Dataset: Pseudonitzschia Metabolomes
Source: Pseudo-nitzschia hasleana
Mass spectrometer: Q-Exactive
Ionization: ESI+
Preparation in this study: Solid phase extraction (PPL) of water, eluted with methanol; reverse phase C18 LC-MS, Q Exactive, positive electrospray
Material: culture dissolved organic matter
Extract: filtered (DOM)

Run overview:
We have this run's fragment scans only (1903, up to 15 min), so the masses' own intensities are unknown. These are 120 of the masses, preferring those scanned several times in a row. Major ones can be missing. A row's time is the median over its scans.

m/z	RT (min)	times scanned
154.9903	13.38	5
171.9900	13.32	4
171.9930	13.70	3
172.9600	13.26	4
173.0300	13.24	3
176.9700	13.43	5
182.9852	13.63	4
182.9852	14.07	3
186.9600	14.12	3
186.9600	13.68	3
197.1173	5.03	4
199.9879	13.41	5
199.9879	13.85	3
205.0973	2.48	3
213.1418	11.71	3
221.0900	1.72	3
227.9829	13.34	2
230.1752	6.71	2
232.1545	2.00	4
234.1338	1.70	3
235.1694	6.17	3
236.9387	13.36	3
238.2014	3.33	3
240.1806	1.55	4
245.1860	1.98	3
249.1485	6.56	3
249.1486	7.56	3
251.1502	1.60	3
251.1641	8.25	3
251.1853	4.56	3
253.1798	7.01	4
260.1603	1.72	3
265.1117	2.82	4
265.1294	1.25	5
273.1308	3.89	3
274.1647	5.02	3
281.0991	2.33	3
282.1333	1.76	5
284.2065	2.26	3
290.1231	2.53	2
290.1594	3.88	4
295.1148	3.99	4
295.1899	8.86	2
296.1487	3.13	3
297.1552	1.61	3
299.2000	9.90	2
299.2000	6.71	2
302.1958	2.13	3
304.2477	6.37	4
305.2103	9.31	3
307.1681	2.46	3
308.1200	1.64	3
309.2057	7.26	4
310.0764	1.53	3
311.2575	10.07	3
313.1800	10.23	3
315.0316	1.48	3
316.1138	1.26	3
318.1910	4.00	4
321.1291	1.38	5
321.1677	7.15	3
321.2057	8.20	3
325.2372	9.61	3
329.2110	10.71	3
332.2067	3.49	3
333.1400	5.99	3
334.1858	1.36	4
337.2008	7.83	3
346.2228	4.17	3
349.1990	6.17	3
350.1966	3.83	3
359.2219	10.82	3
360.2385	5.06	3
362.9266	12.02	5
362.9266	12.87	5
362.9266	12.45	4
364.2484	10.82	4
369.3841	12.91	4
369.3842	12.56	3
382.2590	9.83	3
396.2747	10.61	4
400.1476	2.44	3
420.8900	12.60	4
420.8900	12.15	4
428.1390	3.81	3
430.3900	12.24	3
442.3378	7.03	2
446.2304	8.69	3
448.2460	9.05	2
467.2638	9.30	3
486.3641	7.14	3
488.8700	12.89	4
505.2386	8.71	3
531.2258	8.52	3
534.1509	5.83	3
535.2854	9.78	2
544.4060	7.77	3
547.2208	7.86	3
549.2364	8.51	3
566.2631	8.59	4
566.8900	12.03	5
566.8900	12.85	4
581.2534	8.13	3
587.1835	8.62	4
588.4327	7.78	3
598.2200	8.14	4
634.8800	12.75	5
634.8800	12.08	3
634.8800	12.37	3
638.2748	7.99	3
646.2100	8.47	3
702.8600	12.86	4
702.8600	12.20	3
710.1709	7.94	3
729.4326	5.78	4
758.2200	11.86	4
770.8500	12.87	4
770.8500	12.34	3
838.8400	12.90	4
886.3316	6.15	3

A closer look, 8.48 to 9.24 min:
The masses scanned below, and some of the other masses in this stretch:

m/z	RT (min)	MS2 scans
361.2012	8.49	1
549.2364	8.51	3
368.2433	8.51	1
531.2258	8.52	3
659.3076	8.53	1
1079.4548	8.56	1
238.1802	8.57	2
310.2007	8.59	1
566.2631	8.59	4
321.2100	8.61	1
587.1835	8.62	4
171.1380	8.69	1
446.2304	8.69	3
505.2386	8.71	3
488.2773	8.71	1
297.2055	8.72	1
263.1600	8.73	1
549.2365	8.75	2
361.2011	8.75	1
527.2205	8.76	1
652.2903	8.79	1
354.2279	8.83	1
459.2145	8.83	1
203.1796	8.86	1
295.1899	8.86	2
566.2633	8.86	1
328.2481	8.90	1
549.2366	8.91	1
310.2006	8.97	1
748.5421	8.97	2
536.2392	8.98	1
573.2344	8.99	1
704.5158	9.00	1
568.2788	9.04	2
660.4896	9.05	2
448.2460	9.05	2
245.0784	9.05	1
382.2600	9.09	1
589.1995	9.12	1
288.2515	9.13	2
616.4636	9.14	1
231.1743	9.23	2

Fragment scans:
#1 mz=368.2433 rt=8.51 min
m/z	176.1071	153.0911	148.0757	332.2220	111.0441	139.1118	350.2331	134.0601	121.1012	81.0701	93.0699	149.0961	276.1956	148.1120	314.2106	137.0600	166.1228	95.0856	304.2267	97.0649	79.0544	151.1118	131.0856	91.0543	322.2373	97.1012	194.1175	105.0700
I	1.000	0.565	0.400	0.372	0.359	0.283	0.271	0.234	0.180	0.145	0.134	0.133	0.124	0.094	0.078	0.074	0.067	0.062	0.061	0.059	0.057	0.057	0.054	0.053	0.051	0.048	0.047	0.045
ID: The ion is C20H34NO5+.
Annotated peaks:
- 79.0544: C6H7+
- 81.0701: C6H9+
- 91.0543: C7H7+
- 93.0699: C7H9+
- 95.0856: C7H11+
- 97.0649: C6H9O+
- 97.1012: C7H13+
- 105.0700: C8H9+
- 111.0441: C6H7O2+
- 121.1012: C9H13+
- 131.0856: C10H11+
- 134.0601: C8H8NO+
- 137.0600: C8H9O2+
- 139.1118: C9H15O+
- 148.0757: C9H10NO+
- 148.1120: C10H14N+
- 149.0961: C10H13O+
- 151.1118: C10H15O+
- 153.0911: C9H13O2+
- 166.1228: C10H16NO+
- 176.1071: C11H14NO+ (loss of C9H20O4)
- 194.1175: C11H16NO2+ (loss of C9H18O3)
- 276.1956: C17H26NO2+ (loss of C3H8O3)
- 304.2267: C19H30NO2+ (loss of CH2O2 + H2O)
- 314.2106: C20H28NO2+ (loss of 3 H2O)
- 322.2373: C19H32NO3+ (loss of CH2O2)
- 332.2220: C20H30NO3+ (loss of 2 H2O)
- 350.2331: C20H32NO4+ (loss of H2O)

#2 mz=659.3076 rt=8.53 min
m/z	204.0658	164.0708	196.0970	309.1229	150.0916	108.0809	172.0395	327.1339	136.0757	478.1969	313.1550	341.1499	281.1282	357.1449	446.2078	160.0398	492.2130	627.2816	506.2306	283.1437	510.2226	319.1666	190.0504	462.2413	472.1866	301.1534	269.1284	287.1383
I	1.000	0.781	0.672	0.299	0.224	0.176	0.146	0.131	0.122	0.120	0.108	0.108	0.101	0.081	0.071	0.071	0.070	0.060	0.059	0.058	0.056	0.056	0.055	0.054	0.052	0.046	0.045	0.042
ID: Small ions: 150.0916 C9H12NO+, 136.0757 C8H10NO+, 108.0809 C7H10N+. Candidate ion formulas, none certain: C36H43N4O8+ 0.37.

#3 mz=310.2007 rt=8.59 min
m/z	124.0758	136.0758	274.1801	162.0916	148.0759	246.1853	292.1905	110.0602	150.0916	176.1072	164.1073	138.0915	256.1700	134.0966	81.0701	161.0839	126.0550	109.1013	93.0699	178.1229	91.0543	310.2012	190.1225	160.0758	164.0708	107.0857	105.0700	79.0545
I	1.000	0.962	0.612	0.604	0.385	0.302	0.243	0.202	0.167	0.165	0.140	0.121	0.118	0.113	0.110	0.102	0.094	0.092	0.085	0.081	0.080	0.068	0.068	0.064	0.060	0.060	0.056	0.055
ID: Ion formula probably C17H28NO4+.
Annotated peaks:
- 79.0545: C6H7+
- 81.0701: C6H9+
- 91.0543: C7H7+
- 93.0699: C7H9+
- 105.0700: C8H9+
- 107.0857: C8H11+
- 109.1013: C8H13+
- 110.0602: C6H8NO+
- 124.0758: C7H10NO+ (loss of C10H18O3)
- 126.0550: C6H8NO2+ (loss of C11H20O2)
- 134.0966: C9H12N+ (loss of C8H16O4)
- 136.0758: C8H10NO+ (loss of C9H18O3)
- 138.0915: C8H12NO+ (loss of C9H16O3)
- 148.0759: C9H10NO+ (loss of C8H18O3)
- 150.0916: C9H12NO+ (loss of C8H16O3)
- 160.0758: C10H10NO+
- 161.0839: C10H11NO+•
- 162.0916: C10H12NO+ (loss of C7H16O3)
- 164.0708: C9H10NO2+ (loss of C8H18O2)
- 164.1073: C10H14NO+ (loss of C7H14O3)
- 176.1072: C11H14NO+ (loss of C6H14O3)
- 178.1229: C11H16NO+ (loss of C6H12O3)
- 190.1225: C12H16NO+ (loss of C5H12O3)
- 246.1853: C16H24NO+ (loss of CH2O2 + H2O)
- 256.1700: C17H22NO+ (loss of 3 H2O)
- 274.1801: C17H24NO2+ (loss of 2 H2O)
- 292.1905: C17H26NO3+ (loss of H2O)
- 310.2012: C17H28NO4+ (precursor)

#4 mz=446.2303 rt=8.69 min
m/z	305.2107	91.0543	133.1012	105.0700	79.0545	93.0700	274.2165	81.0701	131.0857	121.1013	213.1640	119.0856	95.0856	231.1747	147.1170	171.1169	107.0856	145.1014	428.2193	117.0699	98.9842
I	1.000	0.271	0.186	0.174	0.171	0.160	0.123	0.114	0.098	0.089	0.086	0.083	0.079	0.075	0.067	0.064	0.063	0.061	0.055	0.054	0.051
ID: Fragments are those of a lysophosphatidylethanolamine. Mass fits LPE 16:4, C21H36NO7P, as [M+H]+.
Annotated peaks:
- 79.0545: C6H7+
- 81.0701: C6H9+
- 91.0543: C7H7+
- 93.0700: C7H9+
- 95.0856: C7H11+
- 98.9842: H4O4P+
- 105.0700: C8H9+
- 107.0856: C8H11+
- 117.0699: C9H9+
- 119.0856: C9H11+
- 121.1013: C9H13+
- 131.0857: C10H11+
- 133.1012: C10H13+
- 145.1014: C11H13+
- 147.1170: C11H15+
- 171.1169: C13H15+
- 213.1640: C16H21+
- 231.1747: C16H23O+
- 274.2165: C18H28NO+ (loss of C3H9O6P)
- 305.2107: C19H29O3+ (loss of C2H8NO4P)
- 428.2193: C21H35NO6P+ (loss of H2O)

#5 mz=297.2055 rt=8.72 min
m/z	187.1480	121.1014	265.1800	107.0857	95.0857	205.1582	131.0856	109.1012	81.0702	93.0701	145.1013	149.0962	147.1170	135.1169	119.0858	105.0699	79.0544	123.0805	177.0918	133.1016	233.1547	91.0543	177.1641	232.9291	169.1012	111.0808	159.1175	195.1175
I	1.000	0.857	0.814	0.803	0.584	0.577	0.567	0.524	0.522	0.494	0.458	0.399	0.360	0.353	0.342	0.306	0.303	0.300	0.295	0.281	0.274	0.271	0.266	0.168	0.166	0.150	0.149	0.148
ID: Ion formula probably C17H29O4+.
Annotated peaks:
- 79.0544: C6H7+
- 81.0702: C6H9+
- 91.0543: C7H7+
- 93.0701: C7H9+
- 95.0857: C7H11+
- 105.0699: C8H9+ (loss of C9H20O4)
- 107.0857: C8H11+ (loss of C9H18O4)
- 109.1012: C8H13+ (loss of C9H16O4)
- 111.0808: C7H11O+ (loss of C10H18O3)
- 119.0858: C9H11+ (loss of C8H18O4)
- 121.1014: C9H13+ (loss of C8H16O4)
- 123.0805: C8H11O+ (loss of C9H18O3)
- 131.0856: C10H11+
- 133.1016: C10H13+ (loss of C7H16O4)
- 135.1169: C10H15+ (loss of C7H14O4)
- 145.1013: C11H13+
- 147.1170: C11H15+ (loss of C6H14O4)
- 149.0962: C10H13O+ (loss of C7H16O3)
- 159.1175: C12H15+
- 177.1641: C13H21+ (loss of C4H8O4)
- 187.1480: C14H19+
- 195.1175: C15H15+
- 205.1582: C14H21O+ (loss of C3H8O3)
- 233.1547: C15H21O2+
- 265.1800: C16H25O3+ (loss of CH4O)

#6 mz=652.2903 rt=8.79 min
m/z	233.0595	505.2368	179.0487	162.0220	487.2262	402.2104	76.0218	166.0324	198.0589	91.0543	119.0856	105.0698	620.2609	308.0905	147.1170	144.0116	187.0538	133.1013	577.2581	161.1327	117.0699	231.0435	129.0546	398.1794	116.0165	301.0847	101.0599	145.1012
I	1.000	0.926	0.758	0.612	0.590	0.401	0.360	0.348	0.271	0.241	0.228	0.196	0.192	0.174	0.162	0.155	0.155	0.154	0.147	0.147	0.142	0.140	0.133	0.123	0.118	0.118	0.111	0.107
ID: C31H46N3O10S+; most likely C31H45N3O10S as [M+H]+. No structure assigned. Class: Carboxylic acids and derivatives.
Annotated peaks:
- 76.0218: C2H6NS+
- 91.0543: C7H7+
- 101.0599: C5H9O2+
- 105.0698: C8H9+
- 116.0165: C4H6NOS+
- 117.0699: C9H9+
- 119.0856: C9H11+
- 129.0546: C6H9O3+
- 133.1013: C10H13+
- 144.0116: C5H6NO2S+
- 145.1012: C11H13+
- 147.1170: C11H15+
- 161.1327: C12H17+
- 162.0220: C5H8NO3S+
- 166.0324: C8H8NOS+
- 198.0589: C9H12NO2S+
- 308.0905: C10H18N3O6S+
- 398.1794: C23H28NO3S+
- 402.2104: C23H32NO3S+
- 487.2262: C26H35N2O5S+ (loss of C5H11NO5)
- 505.2368: C26H37N2O6S+ (loss of C5H9NO4)
- 577.2581: C29H41N2O8S+ (loss of C2H5NO2)

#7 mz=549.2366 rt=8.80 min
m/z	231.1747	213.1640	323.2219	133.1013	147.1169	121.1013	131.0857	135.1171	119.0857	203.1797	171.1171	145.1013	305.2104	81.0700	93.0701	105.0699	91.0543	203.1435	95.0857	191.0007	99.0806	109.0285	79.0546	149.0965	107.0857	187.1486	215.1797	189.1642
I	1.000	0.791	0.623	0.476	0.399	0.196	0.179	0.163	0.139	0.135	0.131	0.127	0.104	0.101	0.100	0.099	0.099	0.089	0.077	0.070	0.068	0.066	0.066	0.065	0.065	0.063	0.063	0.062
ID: Tentatively the lipid SQMG 16:4 (C25H40O11S, [M+H]+).
Annotated peaks:
- 79.0546: C6H7+
- 81.0700: C6H9+
- 91.0543: C7H7+
- 93.0701: C7H9+
- 95.0857: C7H11+
- 99.0806: C6H11O+
- 105.0699: C8H9+
- 107.0857: C8H11+
- 109.0285: C6H5O2+
- 119.0857: C9H11+
- 121.1013: C9H13+
- 131.0857: C10H11+
- 133.1013: C10H13+
- 135.1171: C10H15+
- 145.1013: C11H13+
- 147.1169: C11H15+
- 149.0965: C10H13O+
- 171.1171: C13H15+
- 187.1486: C14H19+
- 189.1642: C14H21+
- 191.0007: C6H7O5S+
- 203.1435: C14H19O+
- 203.1797: C15H23+
- 213.1640: C16H21+
- 215.1797: C16H23+
- 231.1747: C16H23O+
- 305.2104: C19H29O3+
- 323.2219: C19H31O4+

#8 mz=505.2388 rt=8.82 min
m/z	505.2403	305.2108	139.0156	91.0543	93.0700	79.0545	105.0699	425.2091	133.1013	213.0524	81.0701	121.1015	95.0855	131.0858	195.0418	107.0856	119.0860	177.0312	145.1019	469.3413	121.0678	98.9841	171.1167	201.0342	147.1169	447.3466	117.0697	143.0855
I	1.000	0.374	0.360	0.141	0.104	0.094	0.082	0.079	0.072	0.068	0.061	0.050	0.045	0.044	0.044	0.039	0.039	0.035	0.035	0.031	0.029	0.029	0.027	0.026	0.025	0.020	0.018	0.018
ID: Small ions: 171.1167 C13H15+, 147.1169 C11H15+, 145.1019 C11H13+, 133.1013 C10H13+, 131.0858 C10H11+, 121.1015 C9H13+, 119.0860 C9H11+, 107.0856 C8H11+, 105.0699 C8H9+, 95.0855 C7H11+, 93.0700 C7H9+, 91.0543 C7H7+, 81.0701 C6H9+, 79.0545 C6H7+.

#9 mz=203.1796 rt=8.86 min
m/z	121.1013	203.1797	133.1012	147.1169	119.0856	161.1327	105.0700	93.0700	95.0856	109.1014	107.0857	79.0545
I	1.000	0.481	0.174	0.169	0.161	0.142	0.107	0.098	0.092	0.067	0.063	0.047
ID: The ion is C15H23+.
Annotated peaks:
- 79.0545: C6H7+ (loss of C9H16)
- 93.0700: C7H9+ (loss of C8H14)
- 95.0856: C7H11+ (loss of C8H12)
- 105.0700: C8H9+ (loss of C7H14)
- 107.0857: C8H11+ (loss of C7H12)
- 109.1014: C8H13+ (loss of C7H10)
- 119.0856: C9H11+ (loss of C6H12)
- 121.1013: C9H13+ (loss of C6H10)
- 133.1012: C10H13+ (loss of C5H10)
- 147.1169: C11H15+ (loss of C4H8)
- 161.1327: C12H17+ (loss of C3H6)
- 203.1797: C15H23+ (precursor)

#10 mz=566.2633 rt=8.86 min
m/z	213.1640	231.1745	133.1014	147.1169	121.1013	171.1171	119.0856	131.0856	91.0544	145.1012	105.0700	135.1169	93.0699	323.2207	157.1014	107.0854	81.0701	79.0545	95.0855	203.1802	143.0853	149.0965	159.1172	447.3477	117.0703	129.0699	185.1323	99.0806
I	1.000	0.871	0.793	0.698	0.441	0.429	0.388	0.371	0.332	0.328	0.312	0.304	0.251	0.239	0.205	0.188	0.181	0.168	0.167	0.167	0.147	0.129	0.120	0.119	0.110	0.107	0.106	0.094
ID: Tentatively the lipid SQMG 16:4 (C25H40O11S, [M+NH4]+).
Annotated peaks:
- 79.0545: C6H7+
- 81.0701: C6H9+
- 91.0544: C7H7+
- 93.0699: C7H9+
- 95.0855: C7H11+
- 99.0806: C6H11O+
- 105.0700: C8H9+
- 107.0854: C8H11+
- 117.0703: C9H9+
- 119.0856: C9H11+
- 121.1013: C9H13+
- 129.0699: C10H9+
- 131.0856: C10H11+
- 133.1014: C10H13+
- 135.1169: C10H15+
- 143.0853: C11H11+
- 145.1012: C11H13+
- 147.1169: C11H15+
- 149.0965: C10H13O+
- 157.1014: C12H13+
- 159.1172: C12H15+
- 171.1171: C13H15+
- 185.1323: C14H17+
- 203.1802: C15H23+
- 213.1640: C16H21+
- 231.1745: C16H23O+

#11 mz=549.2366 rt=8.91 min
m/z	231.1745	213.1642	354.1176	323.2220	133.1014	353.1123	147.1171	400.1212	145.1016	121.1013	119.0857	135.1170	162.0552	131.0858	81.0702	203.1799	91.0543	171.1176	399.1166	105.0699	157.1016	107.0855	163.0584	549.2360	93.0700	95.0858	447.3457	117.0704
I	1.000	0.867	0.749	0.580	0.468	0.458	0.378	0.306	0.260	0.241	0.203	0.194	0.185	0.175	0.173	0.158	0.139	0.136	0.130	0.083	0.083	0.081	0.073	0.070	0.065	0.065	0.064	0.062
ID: Comes out with scan 10, and together they fit one molecule, C25H40O11S, as [M+NH4]+ there and [M+H]+ here. Tentatively the lipid SQMG 16:4 (C25H40O11S, [M+H]+).
Annotated peaks:
- 81.0702: C6H9+
- 91.0543: C7H7+
- 93.0700: C7H9+
- 95.0858: C7H11+
- 105.0699: C8H9+
- 107.0855: C8H11+
- 117.0704: C9H9+
- 119.0857: C9H11+
- 121.1013: C9H13+
- 131.0858: C10H11+
- 133.1014: C10H13+
- 135.1170: C10H15+
- 145.1016: C11H13+
- 147.1171: C11H15+
- 157.1016: C12H13+
- 171.1176: C13H15+
- 203.1799: C15H23+
- 213.1642: C16H21+
- 231.1745: C16H23O+
- 323.2220: C19H31O4+
- 549.2360: C25H41O11S+ (precursor)

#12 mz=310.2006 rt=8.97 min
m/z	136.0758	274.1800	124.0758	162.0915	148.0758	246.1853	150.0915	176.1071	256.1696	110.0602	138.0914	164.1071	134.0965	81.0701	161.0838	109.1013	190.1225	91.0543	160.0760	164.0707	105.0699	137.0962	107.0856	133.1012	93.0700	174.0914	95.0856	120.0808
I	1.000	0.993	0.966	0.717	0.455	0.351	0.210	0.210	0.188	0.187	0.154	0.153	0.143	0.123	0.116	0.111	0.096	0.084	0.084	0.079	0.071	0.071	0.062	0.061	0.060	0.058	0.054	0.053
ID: C17H28NO4+; most likely C17H27NO4 as [M+H]+. No structure assigned.
Annotated peaks:
- 81.0701: C6H9+
- 91.0543: C7H7+
- 93.0700: C7H9+
- 95.0856: C7H11+
- 105.0699: C8H9+
- 107.0856: C8H11+
- 109.1013: C8H13+
- 110.0602: C6H8NO+
- 120.0808: C8H10N+ (loss of C9H18O4)
- 124.0758: C7H10NO+ (loss of C10H18O3)
- 133.1012: C10H13+ (loss of C7H15NO4)
- 134.0965: C9H12N+ (loss of C8H16O4)
- 136.0758: C8H10NO+ (loss of C9H18O3)
- 137.0962: C9H13O+ (loss of C8H15NO3)
- 138.0914: C8H12NO+ (loss of C9H16O3)
- 148.0758: C9H10NO+ (loss of C8H18O3)
- 150.0915: C9H12NO+ (loss of C8H16O3)
- 160.0760: C10H10NO+
- 161.0838: C10H11NO+•
- 162.0915: C10H12NO+ (loss of C7H16O3)
- 164.0707: C9H10NO2+ (loss of C8H18O2)
- 164.1071: C10H14NO+ (loss of C7H14O3)
- 176.1071: C11H14NO+ (loss of C6H14O3)
- 190.1225: C12H16NO+ (loss of C5H12O3)
- 246.1853: C16H24NO+ (loss of CH2O2 + H2O)
- 256.1696: C17H22NO+ (loss of 3 H2O)
- 274.1800: C17H24NO2+ (loss of 2 H2O)

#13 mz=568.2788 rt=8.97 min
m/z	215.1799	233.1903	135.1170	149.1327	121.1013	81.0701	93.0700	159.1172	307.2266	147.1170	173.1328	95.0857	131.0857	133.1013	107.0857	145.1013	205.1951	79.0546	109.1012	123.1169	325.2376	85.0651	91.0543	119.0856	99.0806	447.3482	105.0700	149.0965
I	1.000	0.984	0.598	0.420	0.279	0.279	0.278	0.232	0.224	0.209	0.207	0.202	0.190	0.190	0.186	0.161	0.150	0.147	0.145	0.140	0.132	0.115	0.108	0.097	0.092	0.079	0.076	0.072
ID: Tentatively the lipid SQMG 16:3 (C25H42O11S, [M+NH4]+).
Annotated peaks:
- 79.0546: C6H7+
- 81.0701: C6H9+
- 85.0651: C5H9O+
- 91.0543: C7H7+
- 93.0700: C7H9+
- 95.0857: C7H11+
- 99.0806: C6H11O+
- 105.0700: C8H9+
- 107.0857: C8H11+
- 109.1012: C8H13+
- 119.0856: C9H11+
- 121.1013: C9H13+
- 123.1169: C9H15+
- 131.0857: C10H11+
- 133.1013: C10H13+
- 135.1170: C10H15+
- 145.1013: C11H13+
- 147.1170: C11H15+
- 149.0965: C10H13O+
- 149.1327: C11H17+
- 159.1172: C12H15+
- 173.1328: C13H17+
- 205.1951: C15H25+
- 215.1799: C16H23+
- 233.1903: C16H25O+
- 307.2266: C19H31O3+
- 325.2376: C19H33O4+

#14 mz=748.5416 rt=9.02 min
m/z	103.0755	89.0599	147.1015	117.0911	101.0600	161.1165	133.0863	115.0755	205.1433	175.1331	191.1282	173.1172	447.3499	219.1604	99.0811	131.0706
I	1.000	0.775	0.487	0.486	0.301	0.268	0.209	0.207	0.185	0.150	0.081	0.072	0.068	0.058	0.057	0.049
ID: C36H78NO14+; most likely C36H74O14 as [M+NH4]+. No structure assigned.
Annotated peaks:
- 89.0599: C4H9O2+
- 99.0811: C6H11O+
- 101.0600: C5H9O2+
- 103.0755: C5H11O2+
- 115.0755: C6H11O2+
- 117.0911: C6H13O2+
- 131.0706: C6H11O3+
- 133.0863: C6H13O3+
- 147.1015: C7H15O3+
- 161.1165: C8H17O3+
- 173.1172: C9H17O3+
- 175.1331: C9H19O3+
- 191.1282: C9H19O4+
- 205.1433: C10H21O4+

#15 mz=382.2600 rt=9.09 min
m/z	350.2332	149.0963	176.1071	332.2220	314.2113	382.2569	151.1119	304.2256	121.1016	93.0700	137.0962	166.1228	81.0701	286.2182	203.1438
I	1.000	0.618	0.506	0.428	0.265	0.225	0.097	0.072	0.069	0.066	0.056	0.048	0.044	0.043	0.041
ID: Mass differences fit CH4O to 350.2332. Candidate ion formulas, none certain: C21H36NO5+ 0.52. Assuming C21H36NO5+: fragments: 350.2332 C20H32NO4+, 332.2220 C20H30NO3+, 314.2113 C20H28NO2+, 203.1438 C14H19O+, 176.1071 C11H14NO+, 166.1228 C10H16NO+, 151.1119 C10H15O+, 149.0963 C10H13O+, 137.0962 C9H13O+, 121.1016 C9H13+, 93.0700 C7H9+, 81.0701 C6H9+.

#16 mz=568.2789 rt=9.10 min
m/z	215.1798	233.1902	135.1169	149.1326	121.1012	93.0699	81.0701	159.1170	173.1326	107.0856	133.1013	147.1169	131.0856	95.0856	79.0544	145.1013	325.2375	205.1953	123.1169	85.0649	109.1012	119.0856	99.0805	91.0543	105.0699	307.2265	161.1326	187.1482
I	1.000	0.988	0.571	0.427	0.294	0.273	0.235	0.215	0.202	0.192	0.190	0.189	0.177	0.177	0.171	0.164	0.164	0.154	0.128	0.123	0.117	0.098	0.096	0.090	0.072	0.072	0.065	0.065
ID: Tentatively the lipid SQMG 16:3 (C25H42O11S, [M+NH4]+).
Annotated peaks:
- 79.0544: C6H7+
- 81.0701: C6H9+
- 85.0649: C5H9O+
- 91.0543: C7H7+
- 93.0699: C7H9+
- 95.0856: C7H11+
- 99.0805: C6H11O+
- 105.0699: C8H9+
- 107.0856: C8H11+
- 109.1012: C8H13+
- 119.0856: C9H11+
- 121.1012: C9H13+
- 123.1169: C9H15+
- 131.0856: C10H11+
- 133.1013: C10H13+
- 135.1169: C10H15+
- 145.1013: C11H13+
- 147.1169: C11H15+
- 149.1326: C11H17+
- 159.1170: C12H15+
- 161.1326: C12H17+
- 173.1326: C13H17+
- 187.1482: C14H19+
- 205.1953: C15H25+
- 215.1798: C16H23+
- 233.1902: C16H25O+
- 307.2265: C19H31O3+
- 325.2375: C19H33O4+

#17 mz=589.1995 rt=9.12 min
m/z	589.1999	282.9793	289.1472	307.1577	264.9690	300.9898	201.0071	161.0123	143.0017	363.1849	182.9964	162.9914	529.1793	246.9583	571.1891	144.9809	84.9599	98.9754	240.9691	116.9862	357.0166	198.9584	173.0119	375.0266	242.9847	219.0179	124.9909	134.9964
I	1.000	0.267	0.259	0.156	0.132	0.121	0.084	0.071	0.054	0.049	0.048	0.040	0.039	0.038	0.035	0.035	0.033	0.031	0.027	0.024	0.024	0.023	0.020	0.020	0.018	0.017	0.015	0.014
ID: Mass differences fit H2O to 571.1891, C2H4O2 to 529.1793.

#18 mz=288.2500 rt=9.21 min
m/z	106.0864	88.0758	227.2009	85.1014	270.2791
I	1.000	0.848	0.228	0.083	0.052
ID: Small ions: 88.0758 C4H10NO+, 85.1014 C6H13+.

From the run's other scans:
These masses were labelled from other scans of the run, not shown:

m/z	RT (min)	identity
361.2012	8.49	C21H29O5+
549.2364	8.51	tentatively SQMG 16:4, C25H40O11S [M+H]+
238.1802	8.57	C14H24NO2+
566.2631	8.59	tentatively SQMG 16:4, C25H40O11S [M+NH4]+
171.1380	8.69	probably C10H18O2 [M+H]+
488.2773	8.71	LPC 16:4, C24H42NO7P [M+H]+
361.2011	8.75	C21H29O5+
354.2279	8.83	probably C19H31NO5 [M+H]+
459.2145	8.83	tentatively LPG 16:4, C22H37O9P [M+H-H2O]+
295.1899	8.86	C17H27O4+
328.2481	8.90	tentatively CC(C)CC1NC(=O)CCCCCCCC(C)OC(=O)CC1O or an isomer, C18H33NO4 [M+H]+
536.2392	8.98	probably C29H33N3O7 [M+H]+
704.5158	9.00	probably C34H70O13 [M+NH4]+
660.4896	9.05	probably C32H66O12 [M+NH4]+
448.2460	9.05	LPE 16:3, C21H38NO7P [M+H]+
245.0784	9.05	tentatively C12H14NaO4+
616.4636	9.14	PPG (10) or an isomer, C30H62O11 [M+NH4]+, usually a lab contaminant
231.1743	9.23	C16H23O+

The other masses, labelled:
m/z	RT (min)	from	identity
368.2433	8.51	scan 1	C20H34NO5+
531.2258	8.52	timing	probably [M+H-H2O]+ of the molecule that gives 549.2364 (tentatively SQMG 16:4)
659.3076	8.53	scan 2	not assigned
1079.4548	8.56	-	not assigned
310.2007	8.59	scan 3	tentatively C17H28NO4+
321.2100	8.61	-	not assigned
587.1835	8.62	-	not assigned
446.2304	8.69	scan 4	LPE 16:4, C21H36NO7P [M+H]+
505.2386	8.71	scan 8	not assigned
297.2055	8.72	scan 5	tentatively C17H29O4+
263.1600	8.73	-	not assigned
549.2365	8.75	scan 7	tentatively SQMG 16:4, C25H40O11S [M+H]+
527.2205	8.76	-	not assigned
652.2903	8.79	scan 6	probably C31H45N3O10S [M+H]+
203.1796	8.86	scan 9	C15H23+
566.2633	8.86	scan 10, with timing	probably [M+NH4]+ of the molecule that gives 549.2366 (tentatively SQMG 16:4)
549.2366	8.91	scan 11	tentatively SQMG 16:4, C25H40O11S [M+H]+
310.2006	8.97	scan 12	probably C17H27NO4 [M+H]+
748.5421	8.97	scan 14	probably C36H74O14 [M+NH4]+
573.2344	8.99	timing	probably [M+Na]+ of the molecule that gives 568.2788 (tentatively SQMG 16:3)
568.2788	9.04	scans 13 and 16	tentatively SQMG 16:3, C25H42O11S [M+NH4]+
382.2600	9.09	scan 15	not assigned
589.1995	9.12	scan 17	not assigned
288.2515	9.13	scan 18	not assigned

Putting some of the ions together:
- At 8.51 min, 2 masses probably come from one molecule, tentatively SQMG 16:4 (C25H40O11S): 549.2364 [M+H]+ and 531.2258 [M+H-H2O]+.
- At 8.91 min, 2 masses probably come from one molecule, tentatively SQMG 16:4 (C25H40O11S): 549.2366 [M+H]+ and 566.2633 [M+NH4]+.
- At 9.04 min, 2 masses probably come from one molecule, tentatively SQMG 16:3 (C25H42O11S): 568.2788 [M+NH4]+ and 573.2344 [M+Na]+.